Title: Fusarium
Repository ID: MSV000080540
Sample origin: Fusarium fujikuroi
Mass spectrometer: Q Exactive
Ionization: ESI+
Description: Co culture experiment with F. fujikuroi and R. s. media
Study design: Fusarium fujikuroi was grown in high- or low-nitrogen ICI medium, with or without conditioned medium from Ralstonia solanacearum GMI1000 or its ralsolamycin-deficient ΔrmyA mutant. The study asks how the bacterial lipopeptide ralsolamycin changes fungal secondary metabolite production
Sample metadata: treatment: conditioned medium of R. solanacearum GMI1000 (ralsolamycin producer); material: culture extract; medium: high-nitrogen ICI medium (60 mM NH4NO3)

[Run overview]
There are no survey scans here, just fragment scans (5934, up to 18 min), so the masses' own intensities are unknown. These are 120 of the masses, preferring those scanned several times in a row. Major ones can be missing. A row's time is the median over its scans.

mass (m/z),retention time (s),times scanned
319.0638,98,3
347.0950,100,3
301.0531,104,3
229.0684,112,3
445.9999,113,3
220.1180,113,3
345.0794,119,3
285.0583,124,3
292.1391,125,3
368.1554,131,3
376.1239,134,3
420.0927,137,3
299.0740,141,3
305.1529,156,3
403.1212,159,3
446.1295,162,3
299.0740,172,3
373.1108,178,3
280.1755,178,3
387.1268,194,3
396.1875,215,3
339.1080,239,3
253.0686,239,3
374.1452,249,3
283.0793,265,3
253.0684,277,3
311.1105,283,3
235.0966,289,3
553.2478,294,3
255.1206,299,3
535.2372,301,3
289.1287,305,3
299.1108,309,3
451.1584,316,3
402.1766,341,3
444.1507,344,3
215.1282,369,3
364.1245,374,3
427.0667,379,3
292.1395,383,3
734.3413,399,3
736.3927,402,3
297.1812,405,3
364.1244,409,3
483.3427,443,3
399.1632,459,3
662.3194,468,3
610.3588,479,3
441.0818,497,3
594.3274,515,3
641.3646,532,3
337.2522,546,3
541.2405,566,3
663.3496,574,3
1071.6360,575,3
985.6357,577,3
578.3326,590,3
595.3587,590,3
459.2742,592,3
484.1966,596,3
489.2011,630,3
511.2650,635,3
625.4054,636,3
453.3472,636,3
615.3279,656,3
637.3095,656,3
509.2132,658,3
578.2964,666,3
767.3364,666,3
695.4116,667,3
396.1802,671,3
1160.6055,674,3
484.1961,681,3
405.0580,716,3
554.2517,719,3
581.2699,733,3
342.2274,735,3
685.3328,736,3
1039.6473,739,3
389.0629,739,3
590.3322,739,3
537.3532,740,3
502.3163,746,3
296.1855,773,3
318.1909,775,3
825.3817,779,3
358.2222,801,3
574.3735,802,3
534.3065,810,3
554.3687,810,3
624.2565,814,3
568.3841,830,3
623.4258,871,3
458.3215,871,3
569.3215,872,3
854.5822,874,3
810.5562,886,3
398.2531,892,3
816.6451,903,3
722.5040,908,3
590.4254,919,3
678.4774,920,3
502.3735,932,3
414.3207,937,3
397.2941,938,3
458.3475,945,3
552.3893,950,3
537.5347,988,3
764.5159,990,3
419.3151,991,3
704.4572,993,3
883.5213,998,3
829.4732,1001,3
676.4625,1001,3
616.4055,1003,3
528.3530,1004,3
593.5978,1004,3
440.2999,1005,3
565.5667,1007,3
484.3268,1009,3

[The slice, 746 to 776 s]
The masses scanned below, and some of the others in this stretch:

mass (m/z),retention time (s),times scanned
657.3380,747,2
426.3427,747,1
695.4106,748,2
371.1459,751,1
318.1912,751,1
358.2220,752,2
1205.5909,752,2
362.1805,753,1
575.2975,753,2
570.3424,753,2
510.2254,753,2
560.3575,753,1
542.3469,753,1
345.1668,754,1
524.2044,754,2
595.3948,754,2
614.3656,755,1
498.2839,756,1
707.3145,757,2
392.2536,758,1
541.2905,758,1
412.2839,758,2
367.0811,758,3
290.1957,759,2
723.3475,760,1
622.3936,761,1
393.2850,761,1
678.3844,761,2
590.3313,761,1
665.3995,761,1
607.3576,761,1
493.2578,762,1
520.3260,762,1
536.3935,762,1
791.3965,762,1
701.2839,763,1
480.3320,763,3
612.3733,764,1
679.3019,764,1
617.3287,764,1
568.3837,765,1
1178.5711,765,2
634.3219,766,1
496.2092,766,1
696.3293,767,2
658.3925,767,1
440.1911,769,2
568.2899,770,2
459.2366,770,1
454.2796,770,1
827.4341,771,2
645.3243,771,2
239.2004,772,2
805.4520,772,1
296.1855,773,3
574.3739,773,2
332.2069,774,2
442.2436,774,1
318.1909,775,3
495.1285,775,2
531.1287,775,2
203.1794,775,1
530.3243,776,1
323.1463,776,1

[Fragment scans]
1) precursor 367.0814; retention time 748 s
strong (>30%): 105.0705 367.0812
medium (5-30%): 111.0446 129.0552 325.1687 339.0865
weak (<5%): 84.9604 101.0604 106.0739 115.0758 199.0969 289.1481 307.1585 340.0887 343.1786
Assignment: Formula candidates: C20H15O7+, score 0.58. If right, neutral C20H14O7, [M+H]+. If C20H15O7+: peaks explained: 339.0865 C19H15O6+, 111.0446 C6H7O2+, 105.0705 C8H9+.

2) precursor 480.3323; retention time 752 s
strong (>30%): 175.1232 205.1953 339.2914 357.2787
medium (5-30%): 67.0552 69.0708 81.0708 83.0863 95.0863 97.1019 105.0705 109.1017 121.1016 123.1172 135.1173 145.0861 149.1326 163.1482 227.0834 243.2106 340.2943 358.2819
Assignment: Tentative composition C27H46NO6+.
Annotated peaks: 357.2787: C24H37O2+; 339.2914: C21H39O3+; 243.2106: C18H27+; 205.1953: C15H25+; 163.1482: C12H19+; 149.1326: C11H17+; 145.0861: C7H13O3+; 135.1173: C10H15+; 123.1172: C9H15+; 121.1016: C9H13+; 109.1017: C8H13+; 105.0705: C8H9+; 97.1019: C7H13+; 95.0863: C7H11+; 83.0863: C6H11+; 81.0708: C6H9+; 69.0708: C5H9+; 67.0552: C5H7+

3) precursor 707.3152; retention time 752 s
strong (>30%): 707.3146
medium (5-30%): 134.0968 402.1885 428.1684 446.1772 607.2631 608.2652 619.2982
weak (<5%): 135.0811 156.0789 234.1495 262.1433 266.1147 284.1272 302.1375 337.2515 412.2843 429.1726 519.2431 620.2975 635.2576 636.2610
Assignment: By mass alone: 135.0811 C9H11O+, 134.0968 C9H12N+. Formula candidates: C36H48N2NaO11+, score 0.08.

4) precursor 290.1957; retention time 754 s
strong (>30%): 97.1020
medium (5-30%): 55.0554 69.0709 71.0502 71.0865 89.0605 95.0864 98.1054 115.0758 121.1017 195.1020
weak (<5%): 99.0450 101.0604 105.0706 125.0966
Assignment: Likely formula C14H24O5 ([M+NH4]+, ion C14H28NO5+).
Annotated peaks: 195.1020: C11H15O3+; 125.0966: C8H13O+; 121.1017: C9H13+; 115.0758: C6H11O2+; 105.0706: C8H9+; 101.0604: C5H9O2+; 99.0450: C5H7O2+; 97.1020: C7H13+; 95.0864: C7H11+; 89.0605: C4H9O2+; 71.0865: C5H11+; 71.0502: C4H7O+; 69.0709: C5H9+; 55.0554: C4H7+

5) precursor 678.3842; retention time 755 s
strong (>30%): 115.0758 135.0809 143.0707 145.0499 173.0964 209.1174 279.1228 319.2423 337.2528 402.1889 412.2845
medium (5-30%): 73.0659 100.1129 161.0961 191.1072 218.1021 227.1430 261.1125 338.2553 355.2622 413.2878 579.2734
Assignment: Tentative composition C36H56NO11+.
Annotated peaks: 412.2845: C26H38NO3+; 402.1889: C19H30O9+•; 337.2528: C24H33O+; 319.2423: C24H31+; 279.1228: C15H19O5+; 261.1125: C15H17O4+; 227.1430: C16H19O+; 218.1021: C9H16NO5+; 209.1174: C12H17O3+; 191.1072: C12H15O2+; 173.0964: C12H13O+; 161.0961: C11H13O+; 145.0499: C6H9O4+; 135.0809: C9H11O+; 115.0758: C6H11O2+; 100.1129: C6H14N+; 73.0659: C4H9O+

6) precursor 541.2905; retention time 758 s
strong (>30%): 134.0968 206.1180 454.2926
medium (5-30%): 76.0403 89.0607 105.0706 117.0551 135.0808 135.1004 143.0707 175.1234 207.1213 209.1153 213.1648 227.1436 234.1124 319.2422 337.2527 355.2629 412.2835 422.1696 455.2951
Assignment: By mass alone: 135.0808 C9H11O+, 134.0968 C9H12N+, 117.0551 C5H9O3+, 105.0706 C8H9+, 89.0607 C4H9O2+, 76.0403 C2H6NO2+.

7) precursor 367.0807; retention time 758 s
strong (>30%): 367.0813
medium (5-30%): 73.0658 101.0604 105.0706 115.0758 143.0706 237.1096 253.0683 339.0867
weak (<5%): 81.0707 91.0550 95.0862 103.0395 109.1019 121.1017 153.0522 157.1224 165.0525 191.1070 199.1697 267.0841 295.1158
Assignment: Precursor loses CO to 339.0867. By mass alone: 121.1017 C9H13+, 115.0758 C6H11O2+, 109.1019 C8H13+, 105.0706 C8H9+, 103.0395 C4H7O3+, 101.0604 C5H9O2+, 95.0862 C7H11+, 91.0550 C7H7+, 81.0707 C6H9+. Formula candidates: C12H19N2O9S+, score 0.20.

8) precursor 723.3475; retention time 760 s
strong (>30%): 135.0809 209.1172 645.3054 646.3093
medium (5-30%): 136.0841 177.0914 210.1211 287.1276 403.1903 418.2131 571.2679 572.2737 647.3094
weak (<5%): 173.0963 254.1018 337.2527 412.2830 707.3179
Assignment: Precursor loses C6H6 to 645.3054. By mass alone: 135.0809 C9H11O+. Formula candidates: C39H51N2O11+, score 0.16.

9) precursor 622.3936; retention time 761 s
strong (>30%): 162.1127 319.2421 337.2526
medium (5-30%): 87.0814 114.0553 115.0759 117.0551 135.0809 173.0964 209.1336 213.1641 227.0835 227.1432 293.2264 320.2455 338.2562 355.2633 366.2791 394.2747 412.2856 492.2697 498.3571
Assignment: By mass alone: 135.0809 C9H11O+, 117.0551 C5H9O3+, 115.0759 C6H11O2+, 114.0553 C5H8NO2+, 87.0814 C5H11O+.

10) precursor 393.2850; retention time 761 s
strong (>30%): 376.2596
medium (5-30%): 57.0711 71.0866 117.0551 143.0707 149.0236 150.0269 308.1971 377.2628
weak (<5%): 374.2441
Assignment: Tentative composition C21H37N4O3+.
Chance of each structure for C21H33N3O3 [M+NH4]+: CC(C)(C)C(=O)Nc1cc(NC(=O)C(C)(C)C)cc(NC(=O)C(C)(C)C)c1 (25%); something else (75%)
Annotated peaks: 376.2596: C21H34N3O3+ (loss of NH3); 308.1971: C16H26N3O3+ (loss of C5H11N); 149.0236: C8H5O3+; 117.0551: C5H9O3+; 71.0866: C5H11+

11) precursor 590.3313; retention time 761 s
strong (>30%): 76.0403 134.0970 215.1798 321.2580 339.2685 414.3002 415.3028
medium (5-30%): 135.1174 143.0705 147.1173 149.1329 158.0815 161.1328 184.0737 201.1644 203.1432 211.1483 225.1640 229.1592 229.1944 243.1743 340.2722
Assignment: Tentative composition C32H48NO9+. Class: Steroids and steroid derivatives.
Annotated peaks: 414.3002: C26H40NO3+; 339.2685: C24H35O+; 321.2580: C24H33+; 243.1743: C17H23O+; 229.1592: C16H21O+; 225.1640: C17H21+; 215.1798: C16H23+; 211.1483: C16H19+; 203.1432: C14H19O+; 201.1644: C15H21+; 161.1328: C12H17+; 158.0815: C7H12NO3+; 149.1329: C11H17+; 147.1173: C11H15+; 135.1174: C10H15+; 134.0970: C9H12N+; 76.0403: C2H6NO2+

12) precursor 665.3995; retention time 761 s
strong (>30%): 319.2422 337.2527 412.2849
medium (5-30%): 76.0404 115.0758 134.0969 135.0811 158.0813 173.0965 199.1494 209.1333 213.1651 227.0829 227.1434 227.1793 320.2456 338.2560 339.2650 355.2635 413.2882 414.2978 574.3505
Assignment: By mass alone: 135.0811 C9H11O+, 134.0969 C9H12N+, 115.0758 C6H11O2+. Formula candidates: C35H57N2O10+, score 0.17.

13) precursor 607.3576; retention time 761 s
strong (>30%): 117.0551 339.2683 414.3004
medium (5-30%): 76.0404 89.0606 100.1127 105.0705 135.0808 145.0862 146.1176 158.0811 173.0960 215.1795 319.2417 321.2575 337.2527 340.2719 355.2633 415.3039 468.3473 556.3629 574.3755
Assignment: Tentative composition C32H51N2O9+. This ion alone may not settle the call.
Annotated peaks: 468.3473: C30H46NO3+; 414.3004: C26H40NO3+; 355.2633: C24H35O2+; 339.2683: C24H35O+; 337.2527: C24H33O+; 321.2575: C24H33+; 319.2417: C24H31+; 215.1795: C16H23+; 173.0960: C12H13O+; 158.0811: C7H12NO3+; 146.1176: C7H16NO2+; 145.0862: C7H13O3+; 135.0808: C9H11O+; 117.0551: C5H9O3+; 105.0705: C8H9+; 100.1127: C6H14N+; 76.0404: C2H6NO2+

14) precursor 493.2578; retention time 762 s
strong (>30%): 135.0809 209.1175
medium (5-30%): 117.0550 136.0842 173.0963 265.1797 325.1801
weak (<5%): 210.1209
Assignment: Likely formula C30H36O6 ([M+H]+, ion C30H37O6+). Class: Benzene and substituted derivatives.
Chance of each structure for C30H36O6 [M+H]+: C=C(C)c1ccc(OCC(O)COc2ccc(C(C)(C)c3ccc(OCC(O)CO)cc3)cc2)cc1 (in silico) (18%); something else (82%)
Annotated peaks: 325.1801: C21H25O3+; 265.1797: C16H25O3+; 209.1175: C12H17O3+; 173.0963: C12H13O+; 135.0809: C9H11O+; 117.0550: C5H9O3+

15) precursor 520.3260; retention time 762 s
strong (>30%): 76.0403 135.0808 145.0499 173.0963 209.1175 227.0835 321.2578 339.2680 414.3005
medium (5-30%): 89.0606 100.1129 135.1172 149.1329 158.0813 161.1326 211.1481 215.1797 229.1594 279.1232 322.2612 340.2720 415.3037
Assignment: Likely formula C29H45NO7 ([M+H]+, ion C29H46NO7+).
Chance of each structure for C29H45NO7 [M+H]+: CC(=O)C(=O)OC1CCC2(C)C(CCC3C2CC(O)C2(C)C(C(C)CCC(=O)NCC(=O)O)CCC32)C1 (in silico) (10%); something else (90%)
Annotated peaks: 414.3005: C26H40NO3+; 339.2680: C24H35O+; 321.2578: C24H33+; 279.1232: C15H19O5+; 229.1594: C16H21O+; 215.1797: C16H23+; 211.1481: C16H19+; 209.1175: C12H17O3+; 173.0963: C12H13O+; 161.1326: C12H17+; 158.0813: C7H12NO3+; 149.1329: C11H17+; 145.0499: C6H9O4+; 135.1172: C10H15+; 135.0808: C9H11O+; 100.1129: C6H14N+; 76.0403: C2H6NO2+

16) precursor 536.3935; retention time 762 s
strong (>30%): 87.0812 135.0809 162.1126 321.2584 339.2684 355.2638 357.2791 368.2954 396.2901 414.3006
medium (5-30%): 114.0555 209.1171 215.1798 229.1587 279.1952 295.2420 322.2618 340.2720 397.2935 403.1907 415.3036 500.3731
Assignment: Likely formula C31H53NO6 ([M+H]+, ion C31H54NO6+). Class: Steroids and steroid derivatives.
Annotated peaks: 500.3731: C31H50NO4+ (loss of 2 H2O); 396.2901: C23H40O5+•; 357.2791: C24H37O2+; 279.1952: C17H27O3+; 229.1587: C16H21O+; 215.1798: C16H23+; 209.1171: C12H17O3+; 162.1126: C7H16NO3+; 135.0809: C9H11O+; 114.0555: C5H8NO2+; 87.0812: C5H11O+

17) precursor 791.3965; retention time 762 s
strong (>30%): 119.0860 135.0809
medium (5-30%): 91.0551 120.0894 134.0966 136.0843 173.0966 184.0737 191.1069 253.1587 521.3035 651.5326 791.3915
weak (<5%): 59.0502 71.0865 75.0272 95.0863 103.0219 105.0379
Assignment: By mass alone: 135.0809 C9H11O+, 134.0966 C9H12N+, 119.0860 C9H11+, 91.0551 C7H7+.

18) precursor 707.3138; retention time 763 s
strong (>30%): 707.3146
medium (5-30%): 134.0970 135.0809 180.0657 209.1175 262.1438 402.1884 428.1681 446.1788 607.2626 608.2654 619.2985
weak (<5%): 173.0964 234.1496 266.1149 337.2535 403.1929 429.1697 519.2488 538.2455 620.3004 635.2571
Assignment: By mass alone: 135.0809 C9H11O+, 134.0970 C9H12N+. Formula candidates: C36H48N2NaO11+, score 0.09.

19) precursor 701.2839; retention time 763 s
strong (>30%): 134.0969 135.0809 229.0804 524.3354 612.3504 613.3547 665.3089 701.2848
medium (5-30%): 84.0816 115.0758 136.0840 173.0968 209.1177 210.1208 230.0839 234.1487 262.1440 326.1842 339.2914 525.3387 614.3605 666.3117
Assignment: Precursor loses HCl to 665.3089. By mass alone: 135.0809 C9H11O+, 134.0969 C9H12N+, 115.0758 C6H11O2+, 84.0816 C5H10N+. Possible markers: 84.0816 (lysine or pipecolate immonium).

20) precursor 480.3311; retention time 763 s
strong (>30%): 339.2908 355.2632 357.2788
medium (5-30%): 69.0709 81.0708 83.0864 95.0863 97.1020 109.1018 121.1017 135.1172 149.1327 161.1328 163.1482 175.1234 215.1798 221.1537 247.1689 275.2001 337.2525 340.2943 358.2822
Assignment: Tentative composition C27H46NO6+.
Annotated peaks: 357.2788: C24H37O2+; 355.2632: C24H35O2+; 339.2908: C21H39O3+; 337.2525: C24H33O+; 221.1537: C14H21O2+; 215.1798: C16H23+; 163.1482: C12H19+; 161.1328: C12H17+; 149.1327: C11H17+; 135.1172: C10H15+; 121.1017: C9H13+; 109.1018: C8H13+; 97.1020: C7H13+; 95.0863: C7H11+; 83.0864: C6H11+; 81.0708: C6H9+; 69.0709: C5H9+

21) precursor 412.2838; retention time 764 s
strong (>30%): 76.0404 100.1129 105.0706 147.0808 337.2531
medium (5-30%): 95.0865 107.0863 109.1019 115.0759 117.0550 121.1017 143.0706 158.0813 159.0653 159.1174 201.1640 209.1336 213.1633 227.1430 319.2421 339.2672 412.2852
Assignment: Tentative composition C26H38NO3+. Possibly formed in the source.
Annotated peaks: 412.2852: C26H38NO3+ (precursor); 337.2531: C24H33O+ (loss of C2H5NO2); 319.2421: C24H31+ (loss of C2H7NO3); 227.1430: C16H19O+; 209.1336: C16H17+; 201.1640: C15H21+; 159.1174: C12H15+; 158.0813: C7H12NO3+; 147.0808: C10H11O+; 121.1017: C9H13+; 117.0550: C5H9O3+; 115.0759: C6H11O2+; 109.1019: C8H13+; 107.0863: C8H11+; 105.0706: C8H9+; 100.1129: C6H14N+; 95.0865: C7H11+; 76.0404: C2H6NO2+

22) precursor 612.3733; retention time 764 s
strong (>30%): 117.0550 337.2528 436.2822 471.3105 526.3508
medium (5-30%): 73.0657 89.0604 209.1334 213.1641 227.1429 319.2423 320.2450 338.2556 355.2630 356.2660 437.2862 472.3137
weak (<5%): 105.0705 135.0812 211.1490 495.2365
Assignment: By mass alone: 117.0550 C5H9O3+, 89.0604 C4H9O2+, 73.0657 C4H9O+.

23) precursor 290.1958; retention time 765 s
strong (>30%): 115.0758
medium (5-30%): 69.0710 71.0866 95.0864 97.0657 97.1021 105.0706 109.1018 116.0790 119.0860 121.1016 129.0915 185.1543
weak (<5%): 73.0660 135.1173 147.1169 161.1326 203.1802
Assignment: Likely formula C14H24O5 ([M+NH4]+, ion C14H28NO5+).
Annotated peaks: 185.1543: C11H21O2+; 161.1326: C12H17+; 147.1169: C11H15+; 135.1173: C10H15+; 129.0915: C7H13O2+; 121.1016: C9H13+; 119.0860: C9H11+; 115.0758: C6H11O2+; 109.1018: C8H13+; 105.0706: C8H9+; 97.1021: C7H13+; 97.0657: C6H9O+; 95.0864: C7H11+; 73.0660: C4H9O+; 71.0866: C5H11+; 69.0710: C5H9+

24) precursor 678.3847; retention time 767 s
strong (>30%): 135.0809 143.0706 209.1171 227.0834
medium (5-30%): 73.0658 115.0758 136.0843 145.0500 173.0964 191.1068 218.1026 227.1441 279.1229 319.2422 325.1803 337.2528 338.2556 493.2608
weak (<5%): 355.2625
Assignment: Tentative composition C36H56NO11+. A better scan would help confirm this.
Annotated peaks: 337.2528: C24H33O+; 325.1803: C21H25O3+; 319.2422: C24H31+; 279.1229: C15H19O5+; 227.1441: C16H19O+; 218.1026: C9H16NO5+; 209.1171: C12H17O3+; 191.1068: C12H15O2+; 173.0964: C12H13O+; 145.0500: C6H9O4+; 135.0809: C9H11O+; 115.0758: C6H11O2+; 73.0658: C4H9O+

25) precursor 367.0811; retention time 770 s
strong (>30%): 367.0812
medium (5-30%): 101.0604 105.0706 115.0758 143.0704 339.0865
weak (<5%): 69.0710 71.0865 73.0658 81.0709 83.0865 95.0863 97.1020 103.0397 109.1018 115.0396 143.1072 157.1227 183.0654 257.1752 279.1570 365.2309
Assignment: Precursor loses CO to 339.0865. Formula candidates: C20H15O7+, score 0.83. If C20H15O7+: fragments: 339.0865 C19H15O6+, 115.0396 C5H7O3+, 105.0706 C8H9+, 103.0397 C4H7O3+.

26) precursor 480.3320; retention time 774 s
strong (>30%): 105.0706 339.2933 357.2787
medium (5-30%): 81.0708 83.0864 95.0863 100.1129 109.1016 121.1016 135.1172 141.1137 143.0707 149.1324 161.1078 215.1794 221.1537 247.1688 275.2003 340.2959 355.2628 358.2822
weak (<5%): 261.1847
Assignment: Tentative composition C27H46NO6+.
Annotated peaks: 357.2787: C24H37O2+; 355.2628: C24H35O2+; 339.2933: C24H37N+•; 275.2003: C18H27O2+; 261.1847: C17H25O2+; 221.1537: C14H21O2+; 215.1794: C16H23+; 149.1324: C11H17+; 135.1172: C10H15+; 121.1016: C9H13+; 109.1016: C8H13+; 105.0706: C8H9+; 95.0863: C7H11+; 83.0864: C6H11+; 81.0708: C6H9+

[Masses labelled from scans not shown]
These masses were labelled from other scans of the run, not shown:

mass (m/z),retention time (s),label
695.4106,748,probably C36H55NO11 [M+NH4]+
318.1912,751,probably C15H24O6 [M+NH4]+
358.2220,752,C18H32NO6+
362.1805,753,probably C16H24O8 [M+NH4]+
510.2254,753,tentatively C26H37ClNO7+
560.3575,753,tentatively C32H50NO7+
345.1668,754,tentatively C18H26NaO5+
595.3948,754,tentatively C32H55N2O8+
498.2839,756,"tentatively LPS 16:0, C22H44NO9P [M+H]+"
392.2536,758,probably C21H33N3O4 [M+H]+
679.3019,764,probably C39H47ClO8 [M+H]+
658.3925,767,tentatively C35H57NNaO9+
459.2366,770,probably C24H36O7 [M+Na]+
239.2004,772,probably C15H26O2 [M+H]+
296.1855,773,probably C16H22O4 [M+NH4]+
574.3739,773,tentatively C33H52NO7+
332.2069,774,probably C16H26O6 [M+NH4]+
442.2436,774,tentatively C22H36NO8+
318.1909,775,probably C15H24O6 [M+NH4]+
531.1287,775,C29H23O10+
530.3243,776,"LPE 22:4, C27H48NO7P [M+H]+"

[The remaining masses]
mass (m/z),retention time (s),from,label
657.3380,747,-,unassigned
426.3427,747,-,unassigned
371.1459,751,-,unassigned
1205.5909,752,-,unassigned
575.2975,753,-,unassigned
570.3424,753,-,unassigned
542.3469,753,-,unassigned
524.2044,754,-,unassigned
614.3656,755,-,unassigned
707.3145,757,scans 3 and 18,unassigned
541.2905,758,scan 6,unassigned
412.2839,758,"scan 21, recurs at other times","tentatively C26H38NO3+ (perhaps background, or a peak's tail)"
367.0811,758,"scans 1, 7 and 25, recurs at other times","unassigned (perhaps background, or a peak's tail)"
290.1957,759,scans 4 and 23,probably C14H24O5 [M+NH4]+
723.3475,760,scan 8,unassigned
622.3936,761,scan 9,unassigned
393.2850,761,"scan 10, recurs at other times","tentatively C21H37N4O3+ (perhaps background, or a peak's tail)"
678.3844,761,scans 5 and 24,tentatively C36H56NO11+
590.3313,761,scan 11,tentatively C32H48NO9+
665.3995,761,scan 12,unassigned
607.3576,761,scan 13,tentatively C32H51N2O9+
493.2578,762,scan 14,probably C30H36O6 [M+H]+
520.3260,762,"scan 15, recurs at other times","probably C29H45NO7 [M+H]+ (perhaps background, or a peak's tail)"
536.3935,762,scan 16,probably C31H53NO6 [M+H]+
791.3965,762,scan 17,unassigned
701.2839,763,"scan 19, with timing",probably [M+Na]+ of the molecule that gives 679.3019 (C39H47ClO8)
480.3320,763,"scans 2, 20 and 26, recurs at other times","tentatively C27H46NO6+ (perhaps background, or a peak's tail)"
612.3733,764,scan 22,unassigned
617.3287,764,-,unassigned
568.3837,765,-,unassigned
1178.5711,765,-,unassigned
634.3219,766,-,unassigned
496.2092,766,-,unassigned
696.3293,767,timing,probably [M+NH4]+ of the molecule that gives 679.3019 (C39H47ClO8)
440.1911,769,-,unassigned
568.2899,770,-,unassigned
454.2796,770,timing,probably [M+NH4]+ of the molecule that gives 459.2366 (C24H36O7)
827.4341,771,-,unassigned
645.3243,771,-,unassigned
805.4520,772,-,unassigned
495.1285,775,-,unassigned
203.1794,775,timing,probably [M+H-2H2O]+ of the molecule that gives 239.2004 (C15H26O2)
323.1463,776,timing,probably [M+Na]+ of the molecule that gives 318.1909 (C15H24O6)

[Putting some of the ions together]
- At 764 s, 3 masses probably come from one molecule, C39H47ClO8: 679.3019 [M+H]+, 701.2839 [M+Na]+ and 696.3293 [M+NH4]+.
- At 770 s, 2 masses probably come from one molecule, C24H36O7: 459.2366 [M+Na]+ and 454.2796 [M+NH4]+.
- At 772 s, 2 masses probably come from one molecule, C15H26O2: 239.2004 [M+H]+ and 203.1794 [M+H-2H2O]+.
- At 775 s, 2 masses probably come from one molecule, C15H24O6: 318.1909 [M+NH4]+ and 323.1463 [M+Na]+.